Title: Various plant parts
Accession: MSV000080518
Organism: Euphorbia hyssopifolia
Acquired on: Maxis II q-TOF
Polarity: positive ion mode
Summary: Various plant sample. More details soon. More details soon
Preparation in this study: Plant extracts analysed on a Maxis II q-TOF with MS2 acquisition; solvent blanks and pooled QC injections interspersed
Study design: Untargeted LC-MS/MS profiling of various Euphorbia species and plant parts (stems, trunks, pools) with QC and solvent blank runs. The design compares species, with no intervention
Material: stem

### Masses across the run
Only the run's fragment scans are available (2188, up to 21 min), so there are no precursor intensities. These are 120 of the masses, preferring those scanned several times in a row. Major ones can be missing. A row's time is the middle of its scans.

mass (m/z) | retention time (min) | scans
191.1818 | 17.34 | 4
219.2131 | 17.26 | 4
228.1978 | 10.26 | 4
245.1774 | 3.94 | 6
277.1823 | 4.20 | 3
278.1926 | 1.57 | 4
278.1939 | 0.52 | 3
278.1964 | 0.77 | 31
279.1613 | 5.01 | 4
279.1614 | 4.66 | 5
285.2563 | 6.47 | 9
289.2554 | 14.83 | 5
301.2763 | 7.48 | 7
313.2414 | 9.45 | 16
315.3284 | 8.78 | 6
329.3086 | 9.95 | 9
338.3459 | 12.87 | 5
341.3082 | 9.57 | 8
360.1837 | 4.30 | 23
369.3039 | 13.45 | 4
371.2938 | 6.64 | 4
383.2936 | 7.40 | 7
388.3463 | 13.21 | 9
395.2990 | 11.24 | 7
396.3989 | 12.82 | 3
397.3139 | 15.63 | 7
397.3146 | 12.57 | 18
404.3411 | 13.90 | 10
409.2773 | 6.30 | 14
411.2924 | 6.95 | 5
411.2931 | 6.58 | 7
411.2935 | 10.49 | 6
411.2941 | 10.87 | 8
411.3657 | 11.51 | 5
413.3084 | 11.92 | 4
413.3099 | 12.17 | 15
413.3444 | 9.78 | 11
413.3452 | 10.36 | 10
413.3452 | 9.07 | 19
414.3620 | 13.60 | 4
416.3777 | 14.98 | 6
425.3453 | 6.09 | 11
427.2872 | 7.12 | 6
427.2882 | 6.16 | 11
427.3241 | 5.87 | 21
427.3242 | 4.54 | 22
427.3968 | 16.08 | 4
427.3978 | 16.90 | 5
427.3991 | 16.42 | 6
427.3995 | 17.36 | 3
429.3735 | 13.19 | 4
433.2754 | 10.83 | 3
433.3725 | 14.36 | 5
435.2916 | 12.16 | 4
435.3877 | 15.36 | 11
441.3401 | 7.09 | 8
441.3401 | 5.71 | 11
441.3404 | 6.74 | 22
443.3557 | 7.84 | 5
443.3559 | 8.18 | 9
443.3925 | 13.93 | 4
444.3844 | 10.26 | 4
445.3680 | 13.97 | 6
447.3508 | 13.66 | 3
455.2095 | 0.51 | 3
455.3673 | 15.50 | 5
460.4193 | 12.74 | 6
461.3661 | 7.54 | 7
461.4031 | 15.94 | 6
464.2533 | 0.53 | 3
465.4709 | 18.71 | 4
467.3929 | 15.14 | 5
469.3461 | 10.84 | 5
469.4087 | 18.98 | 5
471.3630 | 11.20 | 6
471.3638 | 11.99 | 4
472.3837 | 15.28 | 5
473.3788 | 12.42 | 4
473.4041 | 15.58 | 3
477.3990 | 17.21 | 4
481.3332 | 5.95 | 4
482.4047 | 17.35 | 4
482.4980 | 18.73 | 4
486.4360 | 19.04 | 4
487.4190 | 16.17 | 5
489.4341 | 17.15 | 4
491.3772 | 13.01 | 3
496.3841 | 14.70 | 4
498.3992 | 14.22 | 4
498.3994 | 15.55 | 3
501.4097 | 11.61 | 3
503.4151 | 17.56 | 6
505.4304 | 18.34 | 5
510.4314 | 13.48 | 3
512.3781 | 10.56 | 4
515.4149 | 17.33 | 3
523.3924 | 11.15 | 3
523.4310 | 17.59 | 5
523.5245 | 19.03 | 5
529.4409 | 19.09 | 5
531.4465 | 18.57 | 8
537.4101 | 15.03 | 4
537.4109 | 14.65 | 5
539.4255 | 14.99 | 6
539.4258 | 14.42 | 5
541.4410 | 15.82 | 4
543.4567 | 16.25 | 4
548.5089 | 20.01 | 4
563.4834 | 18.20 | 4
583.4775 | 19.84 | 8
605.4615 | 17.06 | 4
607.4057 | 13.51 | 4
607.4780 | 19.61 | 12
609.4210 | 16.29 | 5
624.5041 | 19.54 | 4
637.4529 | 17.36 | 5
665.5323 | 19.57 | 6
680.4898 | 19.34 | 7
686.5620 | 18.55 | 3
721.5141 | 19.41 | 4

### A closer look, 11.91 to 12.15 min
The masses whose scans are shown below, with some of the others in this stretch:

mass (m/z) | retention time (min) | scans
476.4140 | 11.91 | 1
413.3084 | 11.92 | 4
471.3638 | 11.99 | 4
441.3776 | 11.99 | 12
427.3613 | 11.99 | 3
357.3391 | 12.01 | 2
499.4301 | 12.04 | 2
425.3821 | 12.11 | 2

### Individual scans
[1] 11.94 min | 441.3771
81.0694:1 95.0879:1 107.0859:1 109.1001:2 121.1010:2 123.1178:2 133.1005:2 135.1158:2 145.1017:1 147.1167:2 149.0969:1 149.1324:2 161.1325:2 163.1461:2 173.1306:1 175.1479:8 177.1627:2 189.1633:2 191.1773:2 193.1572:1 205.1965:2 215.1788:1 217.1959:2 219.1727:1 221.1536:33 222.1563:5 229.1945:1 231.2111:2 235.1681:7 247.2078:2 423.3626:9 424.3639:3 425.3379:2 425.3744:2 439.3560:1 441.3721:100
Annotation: C30H49O2+; most likely C30H48O2 as [M+H]+. No structure assigned.
Assigned peaks: 109.1001 = C8H13+; 133.1005 = C10H13+; 135.1158 = C10H15+; 145.1017 = C11H13+; 161.1325 = C12H17+; 173.1306 = C13H17+; 175.1479 = C13H19+; 177.1627 = C13H21+; 189.1633 = C14H21+; 191.1773 = C14H23+; 205.1965 = C15H25+; 217.1959 = C16H25+; 219.1727 = C15H23O+; 221.1536 = C14H21O2+; 229.1945 = C17H25+; 231.2111 = C17H27+; 235.1681 = C15H23O2+; 247.2078 = C17H27O+; 423.3626 = C30H47O+; 425.3379 = C29H45O2+; 441.3721 = C30H49O2+ precursor

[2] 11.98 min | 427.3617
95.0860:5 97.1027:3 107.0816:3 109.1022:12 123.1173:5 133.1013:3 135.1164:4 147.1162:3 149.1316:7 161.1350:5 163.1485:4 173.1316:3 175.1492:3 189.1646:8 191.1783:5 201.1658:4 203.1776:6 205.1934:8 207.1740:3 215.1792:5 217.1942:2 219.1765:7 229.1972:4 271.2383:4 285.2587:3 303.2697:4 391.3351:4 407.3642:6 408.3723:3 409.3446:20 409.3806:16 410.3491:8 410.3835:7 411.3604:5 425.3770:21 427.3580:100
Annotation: The ion is C29H47O2+. This scan alone may not settle the call.
Assigned peaks: 95.0860 = C7H11+; 97.1027 = C7H13+; 109.1022 = C8H13+; 133.1013 = C10H13+; 135.1164 = C10H15+; 163.1485 = C12H19+; 173.1316 = C13H17+; 175.1492 = C13H19+; 189.1646 = C14H21+; 191.1783 = C14H23+; 201.1658 = C15H21+; 203.1776 = C15H23+; 205.1934 = C15H25+; 207.1740 = C14H23O+; 215.1792 = C16H23+; 217.1942 = C16H25+; 219.1765 = C15H23O+; 229.1972 = C17H25+; 285.2587 = C21H33+; 303.2697 = C21H35O+; 391.3351 = C29H43+; 409.3446 = C29H45O+; 427.3580 = C29H47O2+ precursor

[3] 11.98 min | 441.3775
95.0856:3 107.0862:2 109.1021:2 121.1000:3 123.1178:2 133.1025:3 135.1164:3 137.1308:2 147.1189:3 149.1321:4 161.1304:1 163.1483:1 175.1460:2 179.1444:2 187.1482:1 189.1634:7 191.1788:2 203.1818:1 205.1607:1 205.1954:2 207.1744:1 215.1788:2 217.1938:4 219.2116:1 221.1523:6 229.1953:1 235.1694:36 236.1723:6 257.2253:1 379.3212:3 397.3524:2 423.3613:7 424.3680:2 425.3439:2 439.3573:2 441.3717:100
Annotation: C30H49O2+; most likely C30H48O2 as [M+H]+. No structure assigned. Class: Prenol lipids.
Assigned peaks: 95.0856 = C7H11+; 107.0862 = C8H11+; 109.1021 = C8H13+; 133.1025 = C10H13+; 135.1164 = C10H15+; 137.1308 = C10H17+; 179.1444 = C12H19O+; 189.1634 = C14H21+; 191.1788 = C14H23+; 203.1818 = C15H23+; 205.1607 = C14H21O+; 205.1954 = C15H25+; 215.1788 = C16H23+; 217.1938 = C16H25+; 221.1523 = C14H21O2+; 235.1694 = C15H23O2+; 423.3613 = C30H47O+; 425.3439 = C29H45O2+; 441.3717 = C30H49O2+ precursor

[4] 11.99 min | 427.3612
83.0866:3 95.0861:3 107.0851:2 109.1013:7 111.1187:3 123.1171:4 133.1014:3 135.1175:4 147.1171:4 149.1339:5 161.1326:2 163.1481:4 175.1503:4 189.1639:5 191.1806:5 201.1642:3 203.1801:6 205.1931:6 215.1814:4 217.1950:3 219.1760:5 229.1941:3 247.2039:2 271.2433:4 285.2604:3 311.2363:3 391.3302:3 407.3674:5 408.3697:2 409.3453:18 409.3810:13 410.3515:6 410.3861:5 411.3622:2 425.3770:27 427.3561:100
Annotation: The ion is C29H47O2+.
Assigned peaks: 83.0866 = C6H11+; 95.0861 = C7H11+; 107.0851 = C8H11+; 109.1013 = C8H13+; 111.1187 = C8H15+; 133.1014 = C10H13+; 135.1175 = C10H15+; 161.1326 = C12H17+; 163.1481 = C12H19+; 189.1639 = C14H21+; 191.1806 = C14H23+; 201.1642 = C15H21+; 203.1801 = C15H23+; 205.1931 = C15H25+; 215.1814 = C16H23+; 217.1950 = C16H25+; 219.1760 = C15H23O+; 229.1941 = C17H25+; 247.2039 = C17H27O+; 271.2433 = C20H31+; 285.2604 = C21H33+; 311.2363 = C22H31O+; 409.3453 = C29H45O+; 427.3561 = C29H47O2+ precursor

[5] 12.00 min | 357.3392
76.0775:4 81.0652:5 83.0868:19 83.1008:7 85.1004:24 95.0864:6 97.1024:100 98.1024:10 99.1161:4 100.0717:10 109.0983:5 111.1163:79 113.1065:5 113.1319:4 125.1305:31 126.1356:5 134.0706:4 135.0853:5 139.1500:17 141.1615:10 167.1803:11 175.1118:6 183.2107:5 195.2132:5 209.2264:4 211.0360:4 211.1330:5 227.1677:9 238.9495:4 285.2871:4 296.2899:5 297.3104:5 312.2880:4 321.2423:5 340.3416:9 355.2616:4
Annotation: C22H45O3+; most likely C22H44O3 as [M+H]+. No structure assigned.
Assigned peaks: 83.0868 = C6H11+; 85.1004 = C6H13+; 95.0864 = C7H11+; 97.1024 = C7H13+; 111.1163 = C8H15+; 113.1319 = C8H17+; 139.1500 = C10H19+; 167.1803 = C12H23+; 183.2107 = C13H27+; 209.2264 = C15H29+

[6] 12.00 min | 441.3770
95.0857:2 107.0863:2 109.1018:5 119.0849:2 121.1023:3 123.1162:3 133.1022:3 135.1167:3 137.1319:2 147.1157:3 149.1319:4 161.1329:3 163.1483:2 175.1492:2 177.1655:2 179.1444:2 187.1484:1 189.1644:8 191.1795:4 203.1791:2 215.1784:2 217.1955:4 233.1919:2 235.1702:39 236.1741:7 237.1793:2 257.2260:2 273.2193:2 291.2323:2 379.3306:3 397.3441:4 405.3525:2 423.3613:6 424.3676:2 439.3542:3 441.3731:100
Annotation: C30H49O2+; most likely C30H48O2 as [M+H]+. No structure assigned. Class: Prenol lipids.
Assigned peaks: 95.0857 = C7H11+; 107.0863 = C8H11+; 109.1018 = C8H13+; 119.0849 = C9H11+; 133.1022 = C10H13+; 135.1167 = C10H15+; 137.1319 = C10H17+; 161.1329 = C12H17+; 163.1483 = C12H19+; 175.1492 = C13H19+; 177.1655 = C13H21+; 179.1444 = C12H19O+; 189.1644 = C14H21+; 191.1795 = C14H23+; 203.1791 = C15H23+; 215.1784 = C16H23+; 217.1955 = C16H25+; 233.1919 = C16H25O+; 235.1702 = C15H23O2+; 257.2260 = C19H29+; 273.2193 = C19H29O+; 291.2323 = C19H31O2+; 397.3441 = C28H45O+; 405.3525 = C30H45+; 423.3613 = C30H47O+; 441.3731 = C30H49O2+ precursor

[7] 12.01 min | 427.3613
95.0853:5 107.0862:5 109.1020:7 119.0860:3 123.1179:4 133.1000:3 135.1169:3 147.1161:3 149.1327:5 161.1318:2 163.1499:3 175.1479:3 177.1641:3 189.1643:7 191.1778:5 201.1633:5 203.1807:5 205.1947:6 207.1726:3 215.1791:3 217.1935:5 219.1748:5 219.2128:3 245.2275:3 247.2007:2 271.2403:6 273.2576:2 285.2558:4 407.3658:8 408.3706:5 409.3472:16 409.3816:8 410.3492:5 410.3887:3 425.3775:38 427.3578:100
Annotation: The ion is C29H47O2+.
Assigned peaks: 95.0853 = C7H11+; 107.0862 = C8H11+; 109.1020 = C8H13+; 119.0860 = C9H11+; 133.1000 = C10H13+; 135.1169 = C10H15+; 161.1318 = C12H17+; 163.1499 = C12H19+; 175.1479 = C13H19+; 177.1641 = C13H21+; 189.1643 = C14H21+; 191.1778 = C14H23+; 201.1633 = C15H21+; 203.1807 = C15H23+; 205.1947 = C15H25+; 207.1726 = C14H23O+; 215.1791 = C16H23+; 217.1935 = C16H25+; 219.1748 = C15H23O+; 219.2128 = C16H27+; 245.2275 = C18H29+; 271.2403 = C20H31+; 273.2576 = C20H33+; 285.2558 = C21H33+; 409.3472 = C29H45O+; 427.3578 = C29H47O2+ precursor

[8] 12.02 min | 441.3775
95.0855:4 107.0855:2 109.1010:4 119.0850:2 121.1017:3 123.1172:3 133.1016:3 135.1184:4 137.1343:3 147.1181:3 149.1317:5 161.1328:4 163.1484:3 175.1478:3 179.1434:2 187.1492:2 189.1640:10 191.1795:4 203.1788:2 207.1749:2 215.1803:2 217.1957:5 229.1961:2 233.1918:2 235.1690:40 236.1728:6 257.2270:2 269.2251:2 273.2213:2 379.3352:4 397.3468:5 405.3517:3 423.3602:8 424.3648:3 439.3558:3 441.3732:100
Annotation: C30H49O2+; most likely C30H48O2 as [M+H]+. No structure assigned. Class: Prenol lipids.
Assigned peaks: 95.0855 = C7H11+; 107.0855 = C8H11+; 109.1010 = C8H13+; 119.0850 = C9H11+; 133.1016 = C10H13+; 135.1184 = C10H15+; 137.1343 = C10H17+; 161.1328 = C12H17+; 163.1484 = C12H19+; 175.1478 = C13H19+; 179.1434 = C12H19O+; 187.1492 = C14H19+; 189.1640 = C14H21+; 191.1795 = C14H23+; 203.1788 = C15H23+; 207.1749 = C14H23O+; 215.1803 = C16H23+; 217.1957 = C16H25+; 229.1961 = C17H25+; 233.1918 = C16H25O+; 235.1690 = C15H23O2+; 257.2270 = C19H29+; 269.2251 = C20H29+; 273.2213 = C19H29O+; 379.3352 = C28H43+; 397.3468 = C28H45O+; 405.3517 = C30H45+; 423.3602 = C30H47O+; 441.3732 = C30H49O2+ precursor

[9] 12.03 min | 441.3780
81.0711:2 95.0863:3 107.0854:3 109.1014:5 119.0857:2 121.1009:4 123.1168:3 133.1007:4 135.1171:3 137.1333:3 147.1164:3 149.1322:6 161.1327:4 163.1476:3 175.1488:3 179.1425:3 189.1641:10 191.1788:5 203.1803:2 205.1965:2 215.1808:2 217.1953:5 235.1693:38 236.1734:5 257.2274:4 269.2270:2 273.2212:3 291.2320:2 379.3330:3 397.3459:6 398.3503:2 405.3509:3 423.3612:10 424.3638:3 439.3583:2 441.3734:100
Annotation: C30H49O2+; most likely C30H48O2 as [M+H]+. No structure assigned. Class: Prenol lipids.
Assigned peaks: 81.0711 = C6H9+; 95.0863 = C7H11+; 107.0854 = C8H11+; 109.1014 = C8H13+; 119.0857 = C9H11+; 133.1007 = C10H13+; 135.1171 = C10H15+; 137.1333 = C10H17+; 161.1327 = C12H17+; 163.1476 = C12H19+; 175.1488 = C13H19+; 179.1425 = C12H19O+; 189.1641 = C14H21+; 191.1788 = C14H23+; 203.1803 = C15H23+; 205.1965 = C15H25+; 215.1808 = C16H23+; 217.1953 = C16H25+; 235.1693 = C15H23O2+; 257.2274 = C19H29+; 269.2270 = C20H29+; 273.2212 = C19H29O+; 291.2320 = C19H31O2+; 379.3330 = C28H43+; 397.3459 = C28H45O+; 405.3509 = C30H45+; 423.3612 = C30H47O+; 441.3734 = C30H49O2+ precursor

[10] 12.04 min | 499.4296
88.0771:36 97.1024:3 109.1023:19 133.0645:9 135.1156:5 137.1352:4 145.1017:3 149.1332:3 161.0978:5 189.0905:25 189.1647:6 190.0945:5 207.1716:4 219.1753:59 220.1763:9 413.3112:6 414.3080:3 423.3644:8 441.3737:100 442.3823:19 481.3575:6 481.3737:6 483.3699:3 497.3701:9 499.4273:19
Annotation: Ion formula probably C32H55N2O2+. Another ion of the same compound would help confirm this.
Assigned peaks: 88.0771 = C4H10NO+; 109.1023 = C8H13+; 133.0645 = C9H9O+; 135.1156 = C10H15+; 161.0978 = C11H13O+; 189.0905 = C12H13O2+; 189.1647 = C14H21+; 219.1753 = C15H23O+; 423.3644 = C30H47O+; 441.3737 = C30H49O2+; 499.4273 = C32H55N2O2+ precursor

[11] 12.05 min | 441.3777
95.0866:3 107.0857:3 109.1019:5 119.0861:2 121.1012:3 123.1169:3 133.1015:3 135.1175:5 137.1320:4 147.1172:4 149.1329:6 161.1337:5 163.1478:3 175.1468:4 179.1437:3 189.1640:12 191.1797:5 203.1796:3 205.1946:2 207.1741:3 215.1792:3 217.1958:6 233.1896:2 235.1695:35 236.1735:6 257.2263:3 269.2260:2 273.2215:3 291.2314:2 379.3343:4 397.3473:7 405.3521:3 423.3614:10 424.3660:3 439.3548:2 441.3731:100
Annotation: C30H49O2+; most likely C30H48O2 as [M+H]+. No structure assigned.
Assigned peaks: 95.0866 = C7H11+; 107.0857 = C8H11+; 109.1019 = C8H13+; 119.0861 = C9H11+; 133.1015 = C10H13+; 135.1175 = C10H15+; 137.1320 = C10H17+; 161.1337 = C12H17+; 163.1478 = C12H19+; 175.1468 = C13H19+; 179.1437 = C12H19O+; 189.1640 = C14H21+; 191.1797 = C14H23+; 203.1796 = C15H23+; 205.1946 = C15H25+; 207.1741 = C14H23O+; 215.1792 = C16H23+; 217.1958 = C16H25+; 233.1896 = C16H25O+; 235.1695 = C15H23O2+; 257.2263 = C19H29+; 269.2260 = C20H29+; 273.2215 = C19H29O+; 291.2314 = C19H31O2+; 379.3343 = C28H43+; 397.3473 = C28H45O+; 405.3521 = C30H45+; 423.3614 = C30H47O+; 441.3731 = C30H49O2+ precursor

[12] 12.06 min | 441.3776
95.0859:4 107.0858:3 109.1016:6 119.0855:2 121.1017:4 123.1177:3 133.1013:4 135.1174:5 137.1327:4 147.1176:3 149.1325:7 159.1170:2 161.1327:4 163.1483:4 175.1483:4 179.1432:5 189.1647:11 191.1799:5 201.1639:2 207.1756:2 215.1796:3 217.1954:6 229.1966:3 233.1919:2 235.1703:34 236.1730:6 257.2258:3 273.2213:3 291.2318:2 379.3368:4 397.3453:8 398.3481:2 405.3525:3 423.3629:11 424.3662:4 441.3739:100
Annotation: C30H49O2+; most likely C30H48O2 as [M+H]+. No structure assigned. Class: Prenol lipids.
Assigned peaks: 95.0859 = C7H11+; 107.0858 = C8H11+; 109.1016 = C8H13+; 119.0855 = C9H11+; 133.1013 = C10H13+; 135.1174 = C10H15+; 137.1327 = C10H17+; 159.1170 = C12H15+; 161.1327 = C12H17+; 163.1483 = C12H19+; 175.1483 = C13H19+; 179.1432 = C12H19O+; 189.1647 = C14H21+; 191.1799 = C14H23+; 201.1639 = C15H21+; 207.1756 = C14H23O+; 215.1796 = C16H23+; 217.1954 = C16H25+; 229.1966 = C17H25+; 233.1919 = C16H25O+; 235.1703 = C15H23O2+; 257.2258 = C19H29+; 273.2213 = C19H29O+; 291.2318 = C19H31O2+; 379.3368 = C28H43+; 397.3453 = C28H45O+; 405.3525 = C30H45+; 423.3629 = C30H47O+; 441.3739 = C30H49O2+ precursor

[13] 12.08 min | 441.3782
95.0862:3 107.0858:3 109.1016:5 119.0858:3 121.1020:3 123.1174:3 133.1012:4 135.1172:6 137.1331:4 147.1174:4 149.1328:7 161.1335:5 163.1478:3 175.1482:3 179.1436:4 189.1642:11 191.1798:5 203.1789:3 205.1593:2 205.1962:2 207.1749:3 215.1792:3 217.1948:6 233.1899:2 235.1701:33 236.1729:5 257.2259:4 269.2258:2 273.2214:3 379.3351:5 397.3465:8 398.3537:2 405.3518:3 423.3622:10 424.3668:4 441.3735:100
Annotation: C30H49O2+; most likely C30H48O2 as [M+H]+. No structure assigned. Class: Prenol lipids.
Assigned peaks: 95.0862 = C7H11+; 107.0858 = C8H11+; 109.1016 = C8H13+; 119.0858 = C9H11+; 133.1012 = C10H13+; 135.1172 = C10H15+; 137.1331 = C10H17+; 161.1335 = C12H17+; 163.1478 = C12H19+; 175.1482 = C13H19+; 179.1436 = C12H19O+; 189.1642 = C14H21+; 191.1798 = C14H23+; 203.1789 = C15H23+; 205.1593 = C14H21O+; 205.1962 = C15H25+; 207.1749 = C14H23O+; 215.1792 = C16H23+; 217.1948 = C16H25+; 233.1899 = C16H25O+; 235.1701 = C15H23O2+; 257.2259 = C19H29+; 269.2258 = C20H29+; 273.2214 = C19H29O+; 379.3351 = C28H43+; 397.3465 = C28H45O+; 405.3518 = C30H45+; 423.3622 = C30H47O+; 441.3735 = C30H49O2+ precursor

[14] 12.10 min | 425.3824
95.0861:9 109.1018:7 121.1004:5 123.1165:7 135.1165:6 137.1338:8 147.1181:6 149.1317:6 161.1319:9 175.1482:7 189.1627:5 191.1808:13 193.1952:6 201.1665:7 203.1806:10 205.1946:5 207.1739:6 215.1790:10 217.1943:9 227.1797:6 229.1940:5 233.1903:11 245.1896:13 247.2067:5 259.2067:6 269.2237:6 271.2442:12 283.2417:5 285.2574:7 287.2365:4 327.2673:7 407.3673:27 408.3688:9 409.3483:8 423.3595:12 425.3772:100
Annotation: Ion formula probably C30H49O+.
Assigned peaks: 95.0861 = C7H11+; 109.1018 = C8H13+; 135.1165 = C10H15+; 137.1338 = C10H17+; 161.1319 = C12H17+; 175.1482 = C13H19+; 189.1627 = C14H21+; 191.1808 = C14H23+; 193.1952 = C14H25+; 203.1806 = C15H23+; 205.1946 = C15H25+; 207.1739 = C14H23O+; 215.1790 = C16H23+; 217.1943 = C16H25+; 227.1797 = C17H23+; 229.1940 = C17H25+; 233.1903 = C16H25O+; 245.1896 = C17H25O+; 247.2067 = C17H27O+; 259.2067 = C18H27O+; 269.2237 = C20H29+; 271.2442 = C20H31+; 283.2417 = C21H31+; 285.2574 = C21H33+; 287.2365 = C20H31O+; 327.2673 = C23H35O+; 407.3673 = C30H47+; 409.3483 = C29H45O+; 425.3772 = C30H49O+ precursor

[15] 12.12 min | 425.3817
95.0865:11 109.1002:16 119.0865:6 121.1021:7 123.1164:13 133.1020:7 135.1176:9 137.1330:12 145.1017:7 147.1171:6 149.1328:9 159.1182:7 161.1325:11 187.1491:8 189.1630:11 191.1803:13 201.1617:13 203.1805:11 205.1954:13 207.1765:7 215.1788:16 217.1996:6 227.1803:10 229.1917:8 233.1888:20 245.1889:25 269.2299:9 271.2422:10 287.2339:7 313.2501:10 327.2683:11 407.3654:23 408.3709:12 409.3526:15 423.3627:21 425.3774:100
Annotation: Ion formula probably C30H49O+.
Assigned peaks: 95.0865 = C7H11+; 109.1002 = C8H13+; 119.0865 = C9H11+; 133.1020 = C10H13+; 135.1176 = C10H15+; 137.1330 = C10H17+; 145.1017 = C11H13+; 159.1182 = C12H15+; 161.1325 = C12H17+; 187.1491 = C14H19+; 189.1630 = C14H21+; 191.1803 = C14H23+; 201.1617 = C15H21+; 203.1805 = C15H23+; 205.1954 = C15H25+; 207.1765 = C14H23O+; 215.1788 = C16H23+; 227.1803 = C17H23+; 233.1888 = C16H25O+; 245.1889 = C17H25O+; 271.2422 = C20H31+; 287.2339 = C20H31O+; 313.2501 = C22H33O+; 327.2683 = C23H35O+; 407.3654 = C30H47+; 425.3774 = C30H49O+ precursor

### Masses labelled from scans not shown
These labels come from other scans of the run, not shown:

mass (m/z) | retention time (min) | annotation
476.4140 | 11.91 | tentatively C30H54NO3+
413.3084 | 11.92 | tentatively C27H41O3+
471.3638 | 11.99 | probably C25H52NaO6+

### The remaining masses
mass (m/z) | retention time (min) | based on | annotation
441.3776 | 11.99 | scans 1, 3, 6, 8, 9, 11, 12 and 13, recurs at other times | probably C30H48O2 [M+H]+ (perhaps background, or a peak's tail)
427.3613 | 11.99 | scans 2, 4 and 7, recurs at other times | probably C29H47O2+ (perhaps background, or a peak's tail)
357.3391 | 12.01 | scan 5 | probably C22H44O3 [M+H]+
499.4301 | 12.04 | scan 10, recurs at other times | tentatively C32H55N2O2+ (perhaps background, or a peak's tail)
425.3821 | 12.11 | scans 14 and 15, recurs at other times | tentatively C30H49O+ (perhaps background, or a peak's tail)